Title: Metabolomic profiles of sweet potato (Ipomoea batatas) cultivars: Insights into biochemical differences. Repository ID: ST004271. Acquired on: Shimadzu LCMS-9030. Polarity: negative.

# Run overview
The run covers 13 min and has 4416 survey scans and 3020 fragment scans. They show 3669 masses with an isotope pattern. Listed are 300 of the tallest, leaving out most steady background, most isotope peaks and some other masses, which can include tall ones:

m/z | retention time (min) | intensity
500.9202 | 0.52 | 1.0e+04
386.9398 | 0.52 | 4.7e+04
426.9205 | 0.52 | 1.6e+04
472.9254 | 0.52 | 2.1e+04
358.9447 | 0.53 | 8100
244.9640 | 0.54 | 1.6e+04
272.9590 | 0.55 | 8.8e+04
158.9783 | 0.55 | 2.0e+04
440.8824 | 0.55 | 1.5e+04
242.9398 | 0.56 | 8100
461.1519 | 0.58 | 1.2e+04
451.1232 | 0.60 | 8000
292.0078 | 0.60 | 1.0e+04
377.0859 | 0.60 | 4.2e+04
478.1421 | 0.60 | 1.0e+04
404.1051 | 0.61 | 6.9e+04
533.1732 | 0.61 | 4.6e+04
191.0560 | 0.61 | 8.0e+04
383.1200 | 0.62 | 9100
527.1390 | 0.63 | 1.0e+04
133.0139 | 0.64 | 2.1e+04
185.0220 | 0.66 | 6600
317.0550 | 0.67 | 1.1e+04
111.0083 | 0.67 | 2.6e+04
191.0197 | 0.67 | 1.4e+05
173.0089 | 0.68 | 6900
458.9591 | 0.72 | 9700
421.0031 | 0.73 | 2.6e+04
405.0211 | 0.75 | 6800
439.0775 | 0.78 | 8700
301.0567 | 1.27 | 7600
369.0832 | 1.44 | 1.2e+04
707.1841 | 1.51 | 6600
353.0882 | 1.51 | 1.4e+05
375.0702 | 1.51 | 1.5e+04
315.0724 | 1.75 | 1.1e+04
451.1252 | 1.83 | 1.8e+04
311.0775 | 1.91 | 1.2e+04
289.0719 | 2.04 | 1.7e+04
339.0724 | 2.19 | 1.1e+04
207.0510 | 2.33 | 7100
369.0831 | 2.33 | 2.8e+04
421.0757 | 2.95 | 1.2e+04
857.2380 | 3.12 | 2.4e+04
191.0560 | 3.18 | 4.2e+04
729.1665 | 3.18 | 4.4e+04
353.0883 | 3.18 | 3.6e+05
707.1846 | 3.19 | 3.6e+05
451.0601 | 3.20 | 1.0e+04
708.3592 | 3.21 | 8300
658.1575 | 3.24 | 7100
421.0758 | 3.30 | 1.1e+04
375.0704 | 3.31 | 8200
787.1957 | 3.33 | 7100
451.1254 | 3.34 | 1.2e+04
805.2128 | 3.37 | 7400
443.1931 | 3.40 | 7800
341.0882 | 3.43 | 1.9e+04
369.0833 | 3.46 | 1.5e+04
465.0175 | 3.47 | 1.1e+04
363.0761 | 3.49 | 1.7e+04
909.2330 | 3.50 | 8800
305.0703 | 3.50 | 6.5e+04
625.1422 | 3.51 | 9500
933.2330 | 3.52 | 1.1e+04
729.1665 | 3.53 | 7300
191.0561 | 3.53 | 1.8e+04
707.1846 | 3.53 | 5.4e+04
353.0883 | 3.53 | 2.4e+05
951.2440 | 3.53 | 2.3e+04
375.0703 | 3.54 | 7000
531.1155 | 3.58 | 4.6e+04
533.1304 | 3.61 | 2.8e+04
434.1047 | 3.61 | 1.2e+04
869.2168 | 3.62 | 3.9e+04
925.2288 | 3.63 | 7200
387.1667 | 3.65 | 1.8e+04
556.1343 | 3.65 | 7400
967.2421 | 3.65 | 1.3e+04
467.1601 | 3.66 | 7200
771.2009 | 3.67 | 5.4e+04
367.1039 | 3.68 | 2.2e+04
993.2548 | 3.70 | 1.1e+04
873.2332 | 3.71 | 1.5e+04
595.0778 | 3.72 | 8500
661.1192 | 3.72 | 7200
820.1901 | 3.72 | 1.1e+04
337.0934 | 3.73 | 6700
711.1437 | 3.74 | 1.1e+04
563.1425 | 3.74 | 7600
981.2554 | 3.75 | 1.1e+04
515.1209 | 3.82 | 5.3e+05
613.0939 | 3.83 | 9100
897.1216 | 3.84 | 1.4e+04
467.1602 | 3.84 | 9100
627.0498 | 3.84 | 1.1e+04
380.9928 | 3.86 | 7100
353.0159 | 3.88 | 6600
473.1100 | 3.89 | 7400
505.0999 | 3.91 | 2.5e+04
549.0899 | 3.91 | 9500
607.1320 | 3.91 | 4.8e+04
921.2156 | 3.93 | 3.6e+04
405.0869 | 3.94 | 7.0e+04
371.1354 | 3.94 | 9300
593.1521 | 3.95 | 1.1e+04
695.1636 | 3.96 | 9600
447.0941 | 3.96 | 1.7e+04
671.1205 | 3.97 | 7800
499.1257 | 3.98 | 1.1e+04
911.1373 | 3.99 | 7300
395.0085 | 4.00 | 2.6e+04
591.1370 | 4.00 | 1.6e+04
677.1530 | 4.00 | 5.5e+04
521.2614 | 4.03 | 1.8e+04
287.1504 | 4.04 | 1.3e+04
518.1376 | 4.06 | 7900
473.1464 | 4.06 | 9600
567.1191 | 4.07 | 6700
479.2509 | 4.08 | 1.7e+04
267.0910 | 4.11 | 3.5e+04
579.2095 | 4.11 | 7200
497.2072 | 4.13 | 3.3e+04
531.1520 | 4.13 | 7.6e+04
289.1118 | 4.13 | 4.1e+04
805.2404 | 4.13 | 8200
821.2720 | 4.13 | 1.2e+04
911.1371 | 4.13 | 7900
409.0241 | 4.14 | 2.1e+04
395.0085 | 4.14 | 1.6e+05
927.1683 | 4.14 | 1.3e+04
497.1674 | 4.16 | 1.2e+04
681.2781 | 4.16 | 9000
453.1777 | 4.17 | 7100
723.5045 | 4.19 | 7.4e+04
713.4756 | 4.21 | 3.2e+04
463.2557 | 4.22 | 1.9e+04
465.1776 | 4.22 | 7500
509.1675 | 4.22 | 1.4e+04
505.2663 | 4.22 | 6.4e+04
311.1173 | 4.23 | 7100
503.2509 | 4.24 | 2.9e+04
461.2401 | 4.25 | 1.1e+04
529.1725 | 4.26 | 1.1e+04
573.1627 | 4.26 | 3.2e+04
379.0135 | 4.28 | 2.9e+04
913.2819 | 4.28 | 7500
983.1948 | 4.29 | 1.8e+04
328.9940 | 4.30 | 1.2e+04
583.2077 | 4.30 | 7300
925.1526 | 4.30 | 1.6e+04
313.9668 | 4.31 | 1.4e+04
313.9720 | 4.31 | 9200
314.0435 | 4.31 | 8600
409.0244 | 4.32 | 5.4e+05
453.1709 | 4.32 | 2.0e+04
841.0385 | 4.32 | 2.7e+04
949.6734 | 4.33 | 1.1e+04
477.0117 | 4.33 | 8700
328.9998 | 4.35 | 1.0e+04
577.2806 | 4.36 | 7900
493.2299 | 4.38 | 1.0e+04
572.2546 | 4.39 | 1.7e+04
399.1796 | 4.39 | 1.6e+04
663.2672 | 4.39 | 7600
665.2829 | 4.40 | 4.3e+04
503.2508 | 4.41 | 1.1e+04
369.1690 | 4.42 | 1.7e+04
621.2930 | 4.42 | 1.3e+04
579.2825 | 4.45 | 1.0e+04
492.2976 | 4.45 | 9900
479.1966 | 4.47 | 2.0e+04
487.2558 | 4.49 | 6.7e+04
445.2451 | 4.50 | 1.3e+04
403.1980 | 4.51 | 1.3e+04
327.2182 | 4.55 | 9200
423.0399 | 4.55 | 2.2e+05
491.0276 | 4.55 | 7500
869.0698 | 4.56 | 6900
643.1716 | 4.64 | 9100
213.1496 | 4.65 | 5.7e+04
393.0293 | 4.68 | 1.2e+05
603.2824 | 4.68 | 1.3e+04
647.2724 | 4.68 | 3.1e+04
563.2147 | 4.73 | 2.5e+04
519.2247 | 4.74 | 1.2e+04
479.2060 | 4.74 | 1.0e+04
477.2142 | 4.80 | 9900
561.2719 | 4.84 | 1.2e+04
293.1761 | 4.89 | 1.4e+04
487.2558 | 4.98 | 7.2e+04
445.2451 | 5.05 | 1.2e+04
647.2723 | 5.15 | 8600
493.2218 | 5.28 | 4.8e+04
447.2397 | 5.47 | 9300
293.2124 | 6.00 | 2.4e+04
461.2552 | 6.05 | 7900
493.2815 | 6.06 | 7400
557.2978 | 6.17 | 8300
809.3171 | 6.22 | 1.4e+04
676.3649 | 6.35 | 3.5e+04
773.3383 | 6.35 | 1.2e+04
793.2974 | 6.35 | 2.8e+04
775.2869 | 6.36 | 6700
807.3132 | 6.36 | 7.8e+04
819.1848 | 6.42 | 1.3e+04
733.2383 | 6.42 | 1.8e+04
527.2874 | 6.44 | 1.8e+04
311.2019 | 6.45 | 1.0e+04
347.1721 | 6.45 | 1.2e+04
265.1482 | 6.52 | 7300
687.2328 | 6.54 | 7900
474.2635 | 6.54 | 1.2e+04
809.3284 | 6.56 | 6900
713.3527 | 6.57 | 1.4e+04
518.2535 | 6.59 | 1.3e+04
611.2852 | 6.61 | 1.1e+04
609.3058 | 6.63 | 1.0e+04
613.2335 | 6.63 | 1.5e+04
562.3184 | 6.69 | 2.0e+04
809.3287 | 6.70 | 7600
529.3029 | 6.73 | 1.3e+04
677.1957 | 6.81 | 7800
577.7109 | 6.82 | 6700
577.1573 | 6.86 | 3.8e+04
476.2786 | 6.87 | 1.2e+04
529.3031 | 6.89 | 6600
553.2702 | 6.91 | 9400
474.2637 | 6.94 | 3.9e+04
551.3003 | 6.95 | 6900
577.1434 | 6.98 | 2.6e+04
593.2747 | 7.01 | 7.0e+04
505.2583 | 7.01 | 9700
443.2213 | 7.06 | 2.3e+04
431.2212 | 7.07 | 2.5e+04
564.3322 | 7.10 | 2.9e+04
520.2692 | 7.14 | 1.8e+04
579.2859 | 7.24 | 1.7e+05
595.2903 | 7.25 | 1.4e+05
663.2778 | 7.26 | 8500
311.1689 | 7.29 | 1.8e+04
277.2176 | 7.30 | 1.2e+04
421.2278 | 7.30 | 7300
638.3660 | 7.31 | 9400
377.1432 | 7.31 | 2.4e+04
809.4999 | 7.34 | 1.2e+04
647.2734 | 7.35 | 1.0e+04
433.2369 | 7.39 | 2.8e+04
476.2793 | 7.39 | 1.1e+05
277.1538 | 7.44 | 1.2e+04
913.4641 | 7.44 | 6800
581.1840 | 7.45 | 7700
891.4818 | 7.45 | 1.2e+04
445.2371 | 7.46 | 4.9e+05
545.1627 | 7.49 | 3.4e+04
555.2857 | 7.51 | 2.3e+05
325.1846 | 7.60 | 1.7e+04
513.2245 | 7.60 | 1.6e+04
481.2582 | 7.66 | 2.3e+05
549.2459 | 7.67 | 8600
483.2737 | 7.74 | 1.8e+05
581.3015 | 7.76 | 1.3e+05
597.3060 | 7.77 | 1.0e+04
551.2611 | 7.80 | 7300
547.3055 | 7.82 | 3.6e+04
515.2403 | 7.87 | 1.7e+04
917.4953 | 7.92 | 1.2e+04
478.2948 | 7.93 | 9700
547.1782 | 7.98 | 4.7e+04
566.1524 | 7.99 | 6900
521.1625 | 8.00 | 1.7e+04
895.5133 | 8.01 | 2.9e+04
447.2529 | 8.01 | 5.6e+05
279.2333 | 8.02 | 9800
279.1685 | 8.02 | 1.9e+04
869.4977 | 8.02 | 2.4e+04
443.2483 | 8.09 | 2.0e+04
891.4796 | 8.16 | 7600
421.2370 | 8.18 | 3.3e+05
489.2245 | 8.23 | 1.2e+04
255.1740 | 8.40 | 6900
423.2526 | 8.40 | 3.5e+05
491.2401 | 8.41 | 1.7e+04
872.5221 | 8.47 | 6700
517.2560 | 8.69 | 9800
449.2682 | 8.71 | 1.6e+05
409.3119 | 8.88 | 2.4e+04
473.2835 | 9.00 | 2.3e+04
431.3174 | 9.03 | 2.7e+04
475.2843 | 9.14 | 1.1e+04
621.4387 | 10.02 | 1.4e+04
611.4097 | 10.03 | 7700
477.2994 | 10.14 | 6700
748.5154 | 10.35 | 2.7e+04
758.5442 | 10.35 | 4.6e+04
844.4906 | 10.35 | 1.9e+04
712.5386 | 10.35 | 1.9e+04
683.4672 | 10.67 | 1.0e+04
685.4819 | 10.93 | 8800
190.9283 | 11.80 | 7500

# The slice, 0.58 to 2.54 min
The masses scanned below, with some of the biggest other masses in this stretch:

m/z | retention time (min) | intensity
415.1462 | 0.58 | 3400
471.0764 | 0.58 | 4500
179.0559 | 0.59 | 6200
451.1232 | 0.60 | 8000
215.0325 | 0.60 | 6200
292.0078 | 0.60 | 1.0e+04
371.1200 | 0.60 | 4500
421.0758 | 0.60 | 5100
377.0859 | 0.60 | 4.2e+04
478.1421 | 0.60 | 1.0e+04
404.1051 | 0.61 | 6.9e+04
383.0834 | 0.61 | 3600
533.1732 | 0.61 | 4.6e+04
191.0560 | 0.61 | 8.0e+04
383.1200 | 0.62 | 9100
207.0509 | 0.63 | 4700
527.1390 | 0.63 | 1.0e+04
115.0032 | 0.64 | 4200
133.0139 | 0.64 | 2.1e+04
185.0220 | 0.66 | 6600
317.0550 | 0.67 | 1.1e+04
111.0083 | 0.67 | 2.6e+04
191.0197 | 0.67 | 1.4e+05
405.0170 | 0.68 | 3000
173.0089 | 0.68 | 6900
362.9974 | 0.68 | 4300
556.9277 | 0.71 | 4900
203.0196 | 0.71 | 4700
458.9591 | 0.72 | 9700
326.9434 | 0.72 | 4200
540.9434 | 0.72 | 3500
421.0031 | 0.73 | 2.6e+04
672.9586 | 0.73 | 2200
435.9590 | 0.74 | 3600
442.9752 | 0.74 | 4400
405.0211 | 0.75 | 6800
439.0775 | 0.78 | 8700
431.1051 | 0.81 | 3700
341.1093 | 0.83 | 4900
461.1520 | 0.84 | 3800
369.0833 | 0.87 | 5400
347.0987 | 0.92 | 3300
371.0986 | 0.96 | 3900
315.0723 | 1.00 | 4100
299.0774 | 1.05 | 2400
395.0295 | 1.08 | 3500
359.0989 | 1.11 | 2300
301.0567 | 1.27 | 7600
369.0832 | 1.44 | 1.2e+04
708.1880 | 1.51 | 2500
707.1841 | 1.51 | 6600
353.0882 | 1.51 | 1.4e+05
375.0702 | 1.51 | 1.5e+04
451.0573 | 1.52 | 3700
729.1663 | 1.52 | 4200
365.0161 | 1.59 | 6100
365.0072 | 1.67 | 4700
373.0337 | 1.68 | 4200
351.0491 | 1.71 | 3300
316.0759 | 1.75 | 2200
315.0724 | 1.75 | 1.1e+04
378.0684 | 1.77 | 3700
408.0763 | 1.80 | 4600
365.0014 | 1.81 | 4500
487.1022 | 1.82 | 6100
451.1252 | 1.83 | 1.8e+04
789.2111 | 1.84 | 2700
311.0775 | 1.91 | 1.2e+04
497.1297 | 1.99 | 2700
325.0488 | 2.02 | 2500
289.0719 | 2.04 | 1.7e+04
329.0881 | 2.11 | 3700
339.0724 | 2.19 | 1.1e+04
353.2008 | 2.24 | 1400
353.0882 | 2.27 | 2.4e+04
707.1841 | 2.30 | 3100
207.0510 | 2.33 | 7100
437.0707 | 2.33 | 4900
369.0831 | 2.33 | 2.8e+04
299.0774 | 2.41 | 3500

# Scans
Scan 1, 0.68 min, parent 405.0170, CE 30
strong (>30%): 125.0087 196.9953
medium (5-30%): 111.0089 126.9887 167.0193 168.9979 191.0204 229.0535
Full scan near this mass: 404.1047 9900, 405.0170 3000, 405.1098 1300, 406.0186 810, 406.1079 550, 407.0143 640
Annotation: Formula only (level 4): C18H9F3N2O4S, [M-H]-.

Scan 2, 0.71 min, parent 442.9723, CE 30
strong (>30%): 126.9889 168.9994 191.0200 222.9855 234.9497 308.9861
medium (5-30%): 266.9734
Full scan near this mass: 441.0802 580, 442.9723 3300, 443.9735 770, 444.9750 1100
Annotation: Reads as inorganic or metal-containing ion. Confidence 0.80.

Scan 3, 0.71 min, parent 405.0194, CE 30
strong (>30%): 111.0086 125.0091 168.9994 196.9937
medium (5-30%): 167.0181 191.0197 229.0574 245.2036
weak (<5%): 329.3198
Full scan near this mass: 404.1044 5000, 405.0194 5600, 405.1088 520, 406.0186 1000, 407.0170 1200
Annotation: Low-mass fragments fit 111.0086 C5H3O3-. Ranked ion formulas (unconfirmed): C12H13N4O8S2-, score 0.54. If right, neutral C12H14N4O8S2, [M-H]-. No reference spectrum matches.

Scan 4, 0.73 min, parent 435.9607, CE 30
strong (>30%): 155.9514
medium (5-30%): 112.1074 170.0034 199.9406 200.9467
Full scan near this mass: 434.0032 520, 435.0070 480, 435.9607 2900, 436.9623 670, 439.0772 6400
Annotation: Reads as inorganic or metal-containing ion. Confidence 0.80.

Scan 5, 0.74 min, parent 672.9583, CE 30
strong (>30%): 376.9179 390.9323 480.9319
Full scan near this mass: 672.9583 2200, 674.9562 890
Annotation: Reads as inorganic or metal-containing ion. Confidence 0.80.

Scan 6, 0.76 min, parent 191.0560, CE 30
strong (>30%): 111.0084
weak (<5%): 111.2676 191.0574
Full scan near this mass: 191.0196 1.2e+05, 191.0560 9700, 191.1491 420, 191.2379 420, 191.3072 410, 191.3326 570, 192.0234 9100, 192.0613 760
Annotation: Tentatively Quinic acid, O=C(O)C1(O)CC(O)C(O)C(O)C1 (C7H12O6, [M-H]-). A better scan would help confirm this. Confidence 0.59. The spectrum may be mixed.
Chance of each structure for C7H12O6 [M-H]-: 0.59 Quinic acid, O=C(O)C1(O)CC(O)C(O)C(O)C1; 0.05 2,3,4,5-tetrahydroxycyclohexane-1-carboxylic acid, O=C(O)C1CC(O)C(O)C(O)C1O; 0.03 bicyclo[4.1.0]heptane-1,2,3,4,5,7-hexol, OC1C(O)C(O)C2(O)C(O)C2C1O; 0.03 1,2,3,4-tetrahydroxycyclohexane-1-carboxylic acid, O=C(O)C1(O)CCC(O)C(O)C1O; 0.30 not listed
Fragment ions: m/z 111.0084 C5H3O3-; m/z 191.0574 C7H11O6- (precursor)

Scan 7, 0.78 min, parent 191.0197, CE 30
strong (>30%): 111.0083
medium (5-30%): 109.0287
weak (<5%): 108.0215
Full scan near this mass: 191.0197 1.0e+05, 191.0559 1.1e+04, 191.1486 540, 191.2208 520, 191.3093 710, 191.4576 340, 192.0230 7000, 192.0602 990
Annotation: [M-H]- of C6H8O7; a weak lead is Citric acid, O=C(O)CC(O)(CC(=O)O)C(=O)O or something close to it. Confidence 0.52.
Chance of each structure for C6H8O7 [M-H]-: 0.48 Citric acid, O=C(O)CC(O)(CC(=O)O)C(=O)O; 0.07 Glucaro-1,4-lactone, O=C1OC(C(O)C(=O)O)C(O)C1O; 0.03 Isocitric acid, O=C(O)CC(C(=O)O)C(O)C(=O)O; 0.42 not listed
Fragment ions: m/z 111.0083 C5H3O3- loss of CH4O4

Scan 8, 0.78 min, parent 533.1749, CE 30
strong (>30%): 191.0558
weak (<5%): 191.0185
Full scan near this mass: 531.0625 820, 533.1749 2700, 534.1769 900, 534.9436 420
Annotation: Ion formula probably C19H33O17-. Confidence 0.73.
Fragment ions: m/z 191.0185 C6H7O7-; m/z 191.0558 C7H11O6-

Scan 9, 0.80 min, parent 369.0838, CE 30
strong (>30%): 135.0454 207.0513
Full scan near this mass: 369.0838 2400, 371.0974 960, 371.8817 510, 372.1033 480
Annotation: Ion C16H17O10-, likely [M-H]- of C16H18O10; structure open. Confidence 0.83.
Chance of each structure for C16H18O10 [M-H]-: 0.21 O=C(C=Cc1ccc(O)c(O)c1)OC1CC(O)(C(=O)O)C(O)C(O)C1O; 0.09 O=C(C=Cc1ccc(O)c(O)c1)OC1C(O)C(O)CC(O)(C(=O)O)C1O (in silico); 0.70 not listed
Fragment ions: m/z 135.0454 C8H7O2-; m/z 207.0513 C7H11O7-

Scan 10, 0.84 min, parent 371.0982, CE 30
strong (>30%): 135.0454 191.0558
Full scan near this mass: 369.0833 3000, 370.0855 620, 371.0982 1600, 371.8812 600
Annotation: Ion C16H19O10-, likely [M-H]- of C16H20O10; structure open. Confidence 0.94. Class: Organooxygen compounds.
Chance of each structure for C16H20O10 [M-H]-: 0.25 O=C(CC(O)c1ccc(O)c(O)c1)OC1CC(O)(C(=O)O)CC(O)C1O; 0.03 O=C(O)C(Cc1ccc(O)c(O)c1)OC1CC(O)(C(=O)O)CC(O)C1O; 0.72 not listed
Fragment ions: m/z 135.0454 C8H7O2-; m/z 191.0558 C7H11O6-

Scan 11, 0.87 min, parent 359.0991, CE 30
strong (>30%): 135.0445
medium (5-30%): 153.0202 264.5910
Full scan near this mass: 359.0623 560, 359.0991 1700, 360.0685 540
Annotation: Ion formula probably C15H19O10-. Confidence 0.71.
Fragment ions: m/z 135.0445 C8H7O2-

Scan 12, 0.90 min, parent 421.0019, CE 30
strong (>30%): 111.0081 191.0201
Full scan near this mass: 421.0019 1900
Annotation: Ion formula probably C15H14ClO10S-. Another ion of the same compound would help confirm this. Confidence 0.73.
Fragment ions: m/z 111.0081 C5H3O3-; m/z 191.0201 C6H7O7-

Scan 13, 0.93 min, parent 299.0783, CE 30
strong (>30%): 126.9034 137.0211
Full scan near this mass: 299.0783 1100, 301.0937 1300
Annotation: Ion formula probably C13H15O8-. Another ion of the same compound would help confirm this. Some main peaks are unassigned, so the spectrum may be mixed.

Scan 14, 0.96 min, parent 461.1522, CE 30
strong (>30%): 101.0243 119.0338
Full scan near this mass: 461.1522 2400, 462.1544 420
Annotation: Ion formula C16H29O15-; adduct and structure open. A better scan would help confirm this. Confidence 0.94.
Fragment ions: m/z 101.0243 C4H5O3-

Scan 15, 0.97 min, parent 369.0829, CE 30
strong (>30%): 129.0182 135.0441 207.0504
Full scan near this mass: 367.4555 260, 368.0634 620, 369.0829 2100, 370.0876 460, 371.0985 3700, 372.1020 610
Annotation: Ion C16H17O10-, likely [M-H]- of C16H18O10; structure open. A better scan would help confirm this. Confidence 0.91.
Chance of each structure for C16H18O10 [M-H]-: 0.20 O=C(C=Cc1ccc(O)c(O)c1)OC1CC(O)(C(=O)O)C(O)C(O)C1O; 0.06 O=C(C=Cc1ccc(O)c(O)c1)OC1C(O)C(O)CC(O)(C(=O)O)C1O (in silico); 0.74 not listed
Fragment ions: m/z 129.0182 C5H5O4-; m/z 135.0441 C8H7O2-; m/z 207.0504 C7H11O7-

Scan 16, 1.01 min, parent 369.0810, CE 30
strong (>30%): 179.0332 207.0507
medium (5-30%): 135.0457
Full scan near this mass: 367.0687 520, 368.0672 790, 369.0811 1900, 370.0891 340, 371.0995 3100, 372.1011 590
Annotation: Ion formula C14H18NaO10-; adduct and structure open. Another ion of the same compound would help confirm this. Confidence 0.95.
Fragment ions: m/z 135.0457 C8H7O2-; m/z 179.0332 C7H8NaO4-; m/z 207.0507 C7H11O7-

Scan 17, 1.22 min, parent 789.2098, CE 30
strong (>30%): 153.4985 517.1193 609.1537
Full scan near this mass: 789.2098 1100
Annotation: Ion formula probably C33H41O22-. A better scan would help confirm this. Confidence 0.80.
Chance of each structure for C33H42O22 [M-H]-: 0.28 OCC1OC(OC2=CC(O)=CC3OC(c4cc(O)c(O)c(O)c4)=C(OC4OC(CO)C(O)C(O)C4OC4OC(CO)C(O)C(O)C4O)C=C23)C(O)C(O)C1O; 0.14 OCC1OC(Oc2cc(O)cc3c2C=C(OC2OC(CO)C(O)C(O)C2OC2OC(CO)C(O)C(O)C2O)C(c2cc(O)c(O)c(O)c2)O3)C(O)C(O)C1O; 0.03 OCC1OC(OC2=Cc3c(O)cc(O)cc3OC2c2cc(OC3OC(CO)C(O)C(O)C3O)c(O)c(OC3OC(CO)C(O)C(O)C3O)c2)C(O)C(O)C1O; 0.03 OCC1OC(OC2=Cc3c(O)cc(OC4OC(CO)C(O)C(O)C4O)cc3OC2c2cc(O)c(O)c(OC3OC(CO)C(O)C(O)C3O)c2)C(O)C(O)C1O; 0.52 not listed
Fragment ions: m/z 517.1193 C21H25O15-; m/z 609.1537 C20H33O21-

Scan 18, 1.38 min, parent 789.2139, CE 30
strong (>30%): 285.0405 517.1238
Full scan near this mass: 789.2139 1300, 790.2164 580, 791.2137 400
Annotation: Ion C33H41O22-, likely [M-H]- of C33H42O22; structure open. A better scan would help confirm this. Confidence 0.92.
Fragment ions: m/z 285.0405 C15H9O6-; m/z 517.1238 C14H29O20-

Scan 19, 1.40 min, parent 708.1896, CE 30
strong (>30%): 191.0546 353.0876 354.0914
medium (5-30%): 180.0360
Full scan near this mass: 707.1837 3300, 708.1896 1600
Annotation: Ion formula C32H35O18-; adduct and structure open. The selected precursor is its M+1 isotope peak.

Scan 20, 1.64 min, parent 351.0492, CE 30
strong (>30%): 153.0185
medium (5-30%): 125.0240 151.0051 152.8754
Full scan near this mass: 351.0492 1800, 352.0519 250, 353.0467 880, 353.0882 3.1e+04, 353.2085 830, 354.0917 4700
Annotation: Ion C13H16ClO9-, likely [M+Cl]- of C13H16O9; structure open. Another ion of the same compound would help confirm this. Confidence 0.92.
Fragment ions: m/z 125.0240 C6H5O3-; m/z 153.0185 C7H5O4-

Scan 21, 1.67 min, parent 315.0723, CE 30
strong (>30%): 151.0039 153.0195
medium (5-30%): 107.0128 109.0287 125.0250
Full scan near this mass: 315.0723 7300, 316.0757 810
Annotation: Comes out with scan 20, and the two masses fit one molecule, C13H16O9, as [M+Cl]- there and [M-H]- here. That would make the ion C13H15O9-.
Chance of each structure for C13H16O9 [M-H]-: 0.07 O=Cc1c(O)cc(O)cc1OC1OC(CO)C(O)C(O)C1O (in silico); 0.03 Protocatechuic acid 4-O-beta-glucoside, O=C(O)c1ccc(OC2OC(CO)C(O)C(O)C2O)c(O)c1; 0.03 2,3-dihydroxybenzoic acid 3-O-glucoside, O=C(O)c1cccc(OC2OC(CO)C(O)C(O)C2O)c1O; 0.87 not listed
Fragment ions: m/z 109.0287 C6H5O2-; m/z 125.0250 C6H5O3-; m/z 153.0195 C7H5O4-

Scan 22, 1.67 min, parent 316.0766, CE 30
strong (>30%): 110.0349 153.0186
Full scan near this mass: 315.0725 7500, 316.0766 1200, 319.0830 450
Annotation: Ion C13H15O9-, likely [M-H]- of C13H16O9; structure open. The selected precursor is its M+1 isotope peak. Confidence 0.88.

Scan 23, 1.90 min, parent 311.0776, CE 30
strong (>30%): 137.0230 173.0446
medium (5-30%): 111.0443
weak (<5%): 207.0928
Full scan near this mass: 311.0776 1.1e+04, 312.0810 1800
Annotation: Ion formula C14H15O8-; adduct and structure open. Confidence 1.00.
Fragment ions: m/z 111.0443 C6H7O2-; m/z 173.0446 C7H9O5-

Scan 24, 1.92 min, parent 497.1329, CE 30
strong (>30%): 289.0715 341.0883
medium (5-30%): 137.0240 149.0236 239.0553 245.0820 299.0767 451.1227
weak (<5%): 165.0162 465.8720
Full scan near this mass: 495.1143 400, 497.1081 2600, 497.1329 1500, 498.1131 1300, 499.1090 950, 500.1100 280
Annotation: Ion formula C22H25O13-; adduct and structure open. Confidence 1.00. Class: Flavonoids.
Fragment ions: m/z 137.0240 C7H5O3-; m/z 149.0236 C8H5O3-; m/z 239.0553 C11H11O6-; m/z 245.0820 C14H13O4-; m/z 289.0715 C15H13O6-; m/z 299.0767 C13H15O8-; m/z 341.0883 C15H17O9-; m/z 451.1227 C21H23O11- loss of CH2O2

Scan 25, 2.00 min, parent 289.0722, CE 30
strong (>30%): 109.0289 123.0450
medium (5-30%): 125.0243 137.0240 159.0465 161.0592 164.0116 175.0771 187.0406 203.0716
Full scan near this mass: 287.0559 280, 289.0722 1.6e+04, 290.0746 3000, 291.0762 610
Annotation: Level 3: C15H14O6 | [M-H]- | epicatechin or isomer | Oc1cc(O)c2c(c1)OC(c1ccc(O)c(O)c1)C(O)C2 Ambiguous: 3`,4,4`,5,7-Pentahydroxyflavan (Oc1cc(O)c2c(c1)OC(c1ccc(O)c(O)c1)CC2O) fits too.
Fragment ions: m/z 109.0289 C6H5O2-; m/z 123.0450 C7H7O2-; m/z 125.0243 C6H5O3-; m/z 137.0240 C7H5O3-; m/z 175.0771 C11H11O2-; m/z 187.0406 C11H7O3-; m/z 203.0716 C12H11O3- loss of C3H2O3

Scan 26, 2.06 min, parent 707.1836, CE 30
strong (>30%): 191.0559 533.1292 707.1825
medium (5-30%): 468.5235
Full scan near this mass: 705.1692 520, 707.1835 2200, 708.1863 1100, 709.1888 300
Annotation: Ion formula probably C32H35O18-. Confidence 0.81.
Chance of each structure for C32H36O18 [M-H]-: 0.13 O=C(OC1CC(O)(C(=O)O)CC(O)C1O)C1C(C(=O)OC2CC(O)(C(=O)O)CC(O)C2O)C(c2ccc(O)c(O)c2)C1c1ccc(O)c(O)c1; 0.87 not listed
Fragment ions: m/z 191.0559 C7H11O6-; m/z 533.1292 C25H25O13-; m/z 707.1825 C32H35O18- (precursor)

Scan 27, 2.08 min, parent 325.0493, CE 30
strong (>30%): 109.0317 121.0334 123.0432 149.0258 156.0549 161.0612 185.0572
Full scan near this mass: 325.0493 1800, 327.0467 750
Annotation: Comes out with scan 25, and together they fit one molecule, C15H14O6, as [M-H]- there and [M+Cl]- here. The ion is then C15H14ClO6-.

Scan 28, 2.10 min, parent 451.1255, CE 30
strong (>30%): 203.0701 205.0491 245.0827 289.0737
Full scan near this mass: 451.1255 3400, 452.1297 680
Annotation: Ion formula C21H23O11-; adduct and structure open. A better scan would help confirm this.

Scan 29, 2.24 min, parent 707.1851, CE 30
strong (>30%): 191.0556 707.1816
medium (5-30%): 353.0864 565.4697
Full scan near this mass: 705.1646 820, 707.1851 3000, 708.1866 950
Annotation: Ion formula probably C32H35O18-. Confidence 0.83.
Chance of each structure for C32H36O18 [M-H]-: 0.35 O=C(OC1CC(O)(C(=O)O)CC(O)C1O)C1C(C(=O)OC2CC(O)(C(=O)O)CC(O)C2O)C(c2ccc(O)c(O)c2)C1c1ccc(O)c(O)c1; 0.65 not listed
Fragment ions: m/z 191.0556 C7H11O6-; m/z 353.0864 C16H17O9-; m/z 707.1816 C32H35O18- (precursor)

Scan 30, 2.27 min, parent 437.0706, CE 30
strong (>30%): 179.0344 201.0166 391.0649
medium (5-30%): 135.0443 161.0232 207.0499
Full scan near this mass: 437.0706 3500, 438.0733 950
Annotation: Ion formula C17H18NaO12-; adduct and structure open. Another ion of the same compound would help confirm this. Confidence 0.97.
Fragment ions: m/z 135.0443 C8H7O2-; m/z 161.0232 C9H5O3-; m/z 179.0344 C9H7O4-; m/z 201.0166 C9H6NaO4-; m/z 207.0499 C7H11O7-; m/z 391.0649 C16H16NaO10- loss of CH2O2

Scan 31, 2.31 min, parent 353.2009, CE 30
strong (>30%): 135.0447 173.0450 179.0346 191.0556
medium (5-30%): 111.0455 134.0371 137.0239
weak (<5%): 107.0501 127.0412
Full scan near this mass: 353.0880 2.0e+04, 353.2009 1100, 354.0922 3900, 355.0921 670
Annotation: Ranked ion formulas (unconfirmed): C16H33O6S-, score 0.90. If right, neutral C16H34O6S, [M-H]-. Assuming C16H33O6S-: assigned product ions: 191.0556 C7H11O6-, 173.0450 C7H9O5-, 137.0239 C7H5O3-, 135.0447 C8H7O2-, 111.0455 C6H7O2-. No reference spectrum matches. The spectrum may be mixed.

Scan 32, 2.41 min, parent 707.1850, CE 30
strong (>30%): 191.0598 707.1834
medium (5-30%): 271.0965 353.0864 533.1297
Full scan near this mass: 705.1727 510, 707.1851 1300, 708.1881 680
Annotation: Ion formula C32H35O18-; adduct and structure open. Confidence 1.00. Class: Organooxygen compounds.
Fragment ions: m/z 271.0965 C16H15O4-; m/z 353.0864 C16H17O9-; m/z 533.1297 C25H25O13-; m/z 707.1834 C32H35O18- (precursor)

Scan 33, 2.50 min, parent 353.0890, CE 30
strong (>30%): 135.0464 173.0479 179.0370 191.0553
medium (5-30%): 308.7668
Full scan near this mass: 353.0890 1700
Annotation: Ion formula C16H17O9-; adduct and structure open. A better scan would help confirm this.

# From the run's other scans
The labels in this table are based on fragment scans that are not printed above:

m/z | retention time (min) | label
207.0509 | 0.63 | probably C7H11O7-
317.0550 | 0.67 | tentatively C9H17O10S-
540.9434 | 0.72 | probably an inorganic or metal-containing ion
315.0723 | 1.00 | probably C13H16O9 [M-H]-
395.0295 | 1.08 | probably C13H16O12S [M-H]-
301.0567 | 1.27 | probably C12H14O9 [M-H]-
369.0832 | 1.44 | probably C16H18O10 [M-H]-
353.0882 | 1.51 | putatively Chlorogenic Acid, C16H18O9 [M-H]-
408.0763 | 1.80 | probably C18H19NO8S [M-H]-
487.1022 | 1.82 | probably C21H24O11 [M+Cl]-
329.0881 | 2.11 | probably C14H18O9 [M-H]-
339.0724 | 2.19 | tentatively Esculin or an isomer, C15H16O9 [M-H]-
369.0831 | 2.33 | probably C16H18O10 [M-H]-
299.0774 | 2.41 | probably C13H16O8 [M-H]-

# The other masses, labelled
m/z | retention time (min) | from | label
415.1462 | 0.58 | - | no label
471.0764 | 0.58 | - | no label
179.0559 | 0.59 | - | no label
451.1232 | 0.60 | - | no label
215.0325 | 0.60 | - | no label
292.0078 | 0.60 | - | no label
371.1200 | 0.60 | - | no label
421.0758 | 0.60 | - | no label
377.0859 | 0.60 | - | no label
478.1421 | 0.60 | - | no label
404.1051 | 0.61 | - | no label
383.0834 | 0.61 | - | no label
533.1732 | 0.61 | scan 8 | tentatively C19H33O17-
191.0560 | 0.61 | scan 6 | tentatively Quinic acid, C7H12O6 [M-H]- (the spectrum may be mixed)
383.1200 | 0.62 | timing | probably [2M-H]- of the molecule that gives 191.0560 (tentatively Quinic acid)
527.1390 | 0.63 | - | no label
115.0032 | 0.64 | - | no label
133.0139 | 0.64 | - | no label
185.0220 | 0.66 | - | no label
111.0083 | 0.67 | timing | probably an in-source fragment of the molecule that gives 191.0197 (tentatively Citric acid or an isomer)
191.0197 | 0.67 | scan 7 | tentatively Citric acid or an isomer, C6H8O7 [M-H]-
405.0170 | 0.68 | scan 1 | probably C18H9F3N2O4S [M-H]-
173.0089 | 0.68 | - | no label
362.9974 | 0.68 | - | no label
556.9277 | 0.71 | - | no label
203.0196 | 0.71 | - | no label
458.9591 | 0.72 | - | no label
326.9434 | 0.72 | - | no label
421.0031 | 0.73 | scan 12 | tentatively C15H14ClO10S-
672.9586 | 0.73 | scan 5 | probably an inorganic or metal-containing ion
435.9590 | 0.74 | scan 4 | probably an inorganic or metal-containing ion
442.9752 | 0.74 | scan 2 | probably an inorganic or metal-containing ion
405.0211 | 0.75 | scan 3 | no label
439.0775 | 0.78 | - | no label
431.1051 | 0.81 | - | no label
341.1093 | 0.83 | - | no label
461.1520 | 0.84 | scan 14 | probably C16H29O15-
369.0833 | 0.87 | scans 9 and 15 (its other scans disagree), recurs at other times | probably C16H18O10 [M-H]- (perhaps background, or a peak's tail)
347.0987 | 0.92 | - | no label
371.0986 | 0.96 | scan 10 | probably C16H20O10 [M-H]-
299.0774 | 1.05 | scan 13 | tentatively C13H15O8- (the spectrum may be mixed)
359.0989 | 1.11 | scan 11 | tentatively C15H19O10-
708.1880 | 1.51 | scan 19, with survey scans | probably an isotope peak of 707.1841
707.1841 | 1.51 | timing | probably [2M-H]- of the molecule that gives 353.0882 (putatively Chlorogenic Acid)
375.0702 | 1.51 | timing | probably [M+Na-2H]- of the molecule that gives 353.0882 (putatively Chlorogenic Acid)
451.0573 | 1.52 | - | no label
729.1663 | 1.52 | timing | probably [2M+Na-2H]- of the molecule that gives 353.0882 (putatively Chlorogenic Acid)
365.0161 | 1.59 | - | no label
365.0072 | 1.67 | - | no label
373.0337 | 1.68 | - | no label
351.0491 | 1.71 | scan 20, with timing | probably [M+Cl]- of the molecule that gives 315.0724 (C13H16O9)
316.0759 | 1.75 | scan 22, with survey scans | probably an isotope peak of 315.0724
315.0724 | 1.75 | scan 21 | probably C13H16O9 [M-H]-
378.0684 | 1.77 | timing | probably [M+NO3]- of the molecule that gives 315.0724 (C13H16O9)
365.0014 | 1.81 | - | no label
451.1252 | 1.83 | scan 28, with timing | probably [M-H]- of the molecule that gives 487.1022 (C21H24O11)
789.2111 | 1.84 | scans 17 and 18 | probably C33H42O22 [M-H]-
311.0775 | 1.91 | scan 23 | C14H15O8-
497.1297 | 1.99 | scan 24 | C22H25O13-
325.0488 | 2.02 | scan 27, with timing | probably [M+Cl]- of the molecule that gives 289.0719 (tentatively epicatechin or an isomer)
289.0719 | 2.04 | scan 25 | tentatively epicatechin or an isomer, C15H14O6 [M-H]-
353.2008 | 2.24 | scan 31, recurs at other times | no label (perhaps background, or a peak's tail)
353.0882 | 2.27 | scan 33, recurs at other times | probably C16H17O9- (perhaps background, or a peak's tail)
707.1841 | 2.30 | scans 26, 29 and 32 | tentatively C32H35O18-
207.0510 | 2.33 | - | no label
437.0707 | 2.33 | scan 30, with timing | probably [M-H+HCOONa]- of the molecule that gives 369.0831 (C16H18O10)

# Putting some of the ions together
- At 0.61 min, 2 masses probably come from one molecule, tentatively Quinic acid (C7H12O6): 191.0560 [M-H]- and 383.1200 [2M-H]-.
- At 0.67 min, 2 masses probably come from one molecule, tentatively Citric acid or an isomer (C6H8O7): 191.0197 [M-H]- and 111.0083 fragment.
- At 1.51 min, 4 masses probably come from one molecule, putatively Chlorogenic Acid (C16H18O9): 353.0882 [M-H]-, 375.0702 [M+Na-2H]-, 707.1841 [2M-H]- and 729.1663 [2M+Na-2H]-.
- At 1.75 min, 3 masses probably come from one molecule, C13H16O9: 315.0724 [M-H]-, 351.0491 [M+Cl]- and 378.0684 [M+NO3]-.
- At 1.82 min, 2 masses probably come from one molecule, C21H24O11: 487.1022 [M+Cl]- and 451.1252 [M-H]-.
- At 2.04 min, 2 masses probably come from one molecule, tentatively epicatechin or an isomer (C15H14O6): 289.0719 [M-H]- and 325.0488 [M+Cl]-.
- At 2.33 min, 2 masses probably come from one molecule, C16H18O10: 369.0831 [M-H]- and 437.0707 [M-H+HCOONa]-.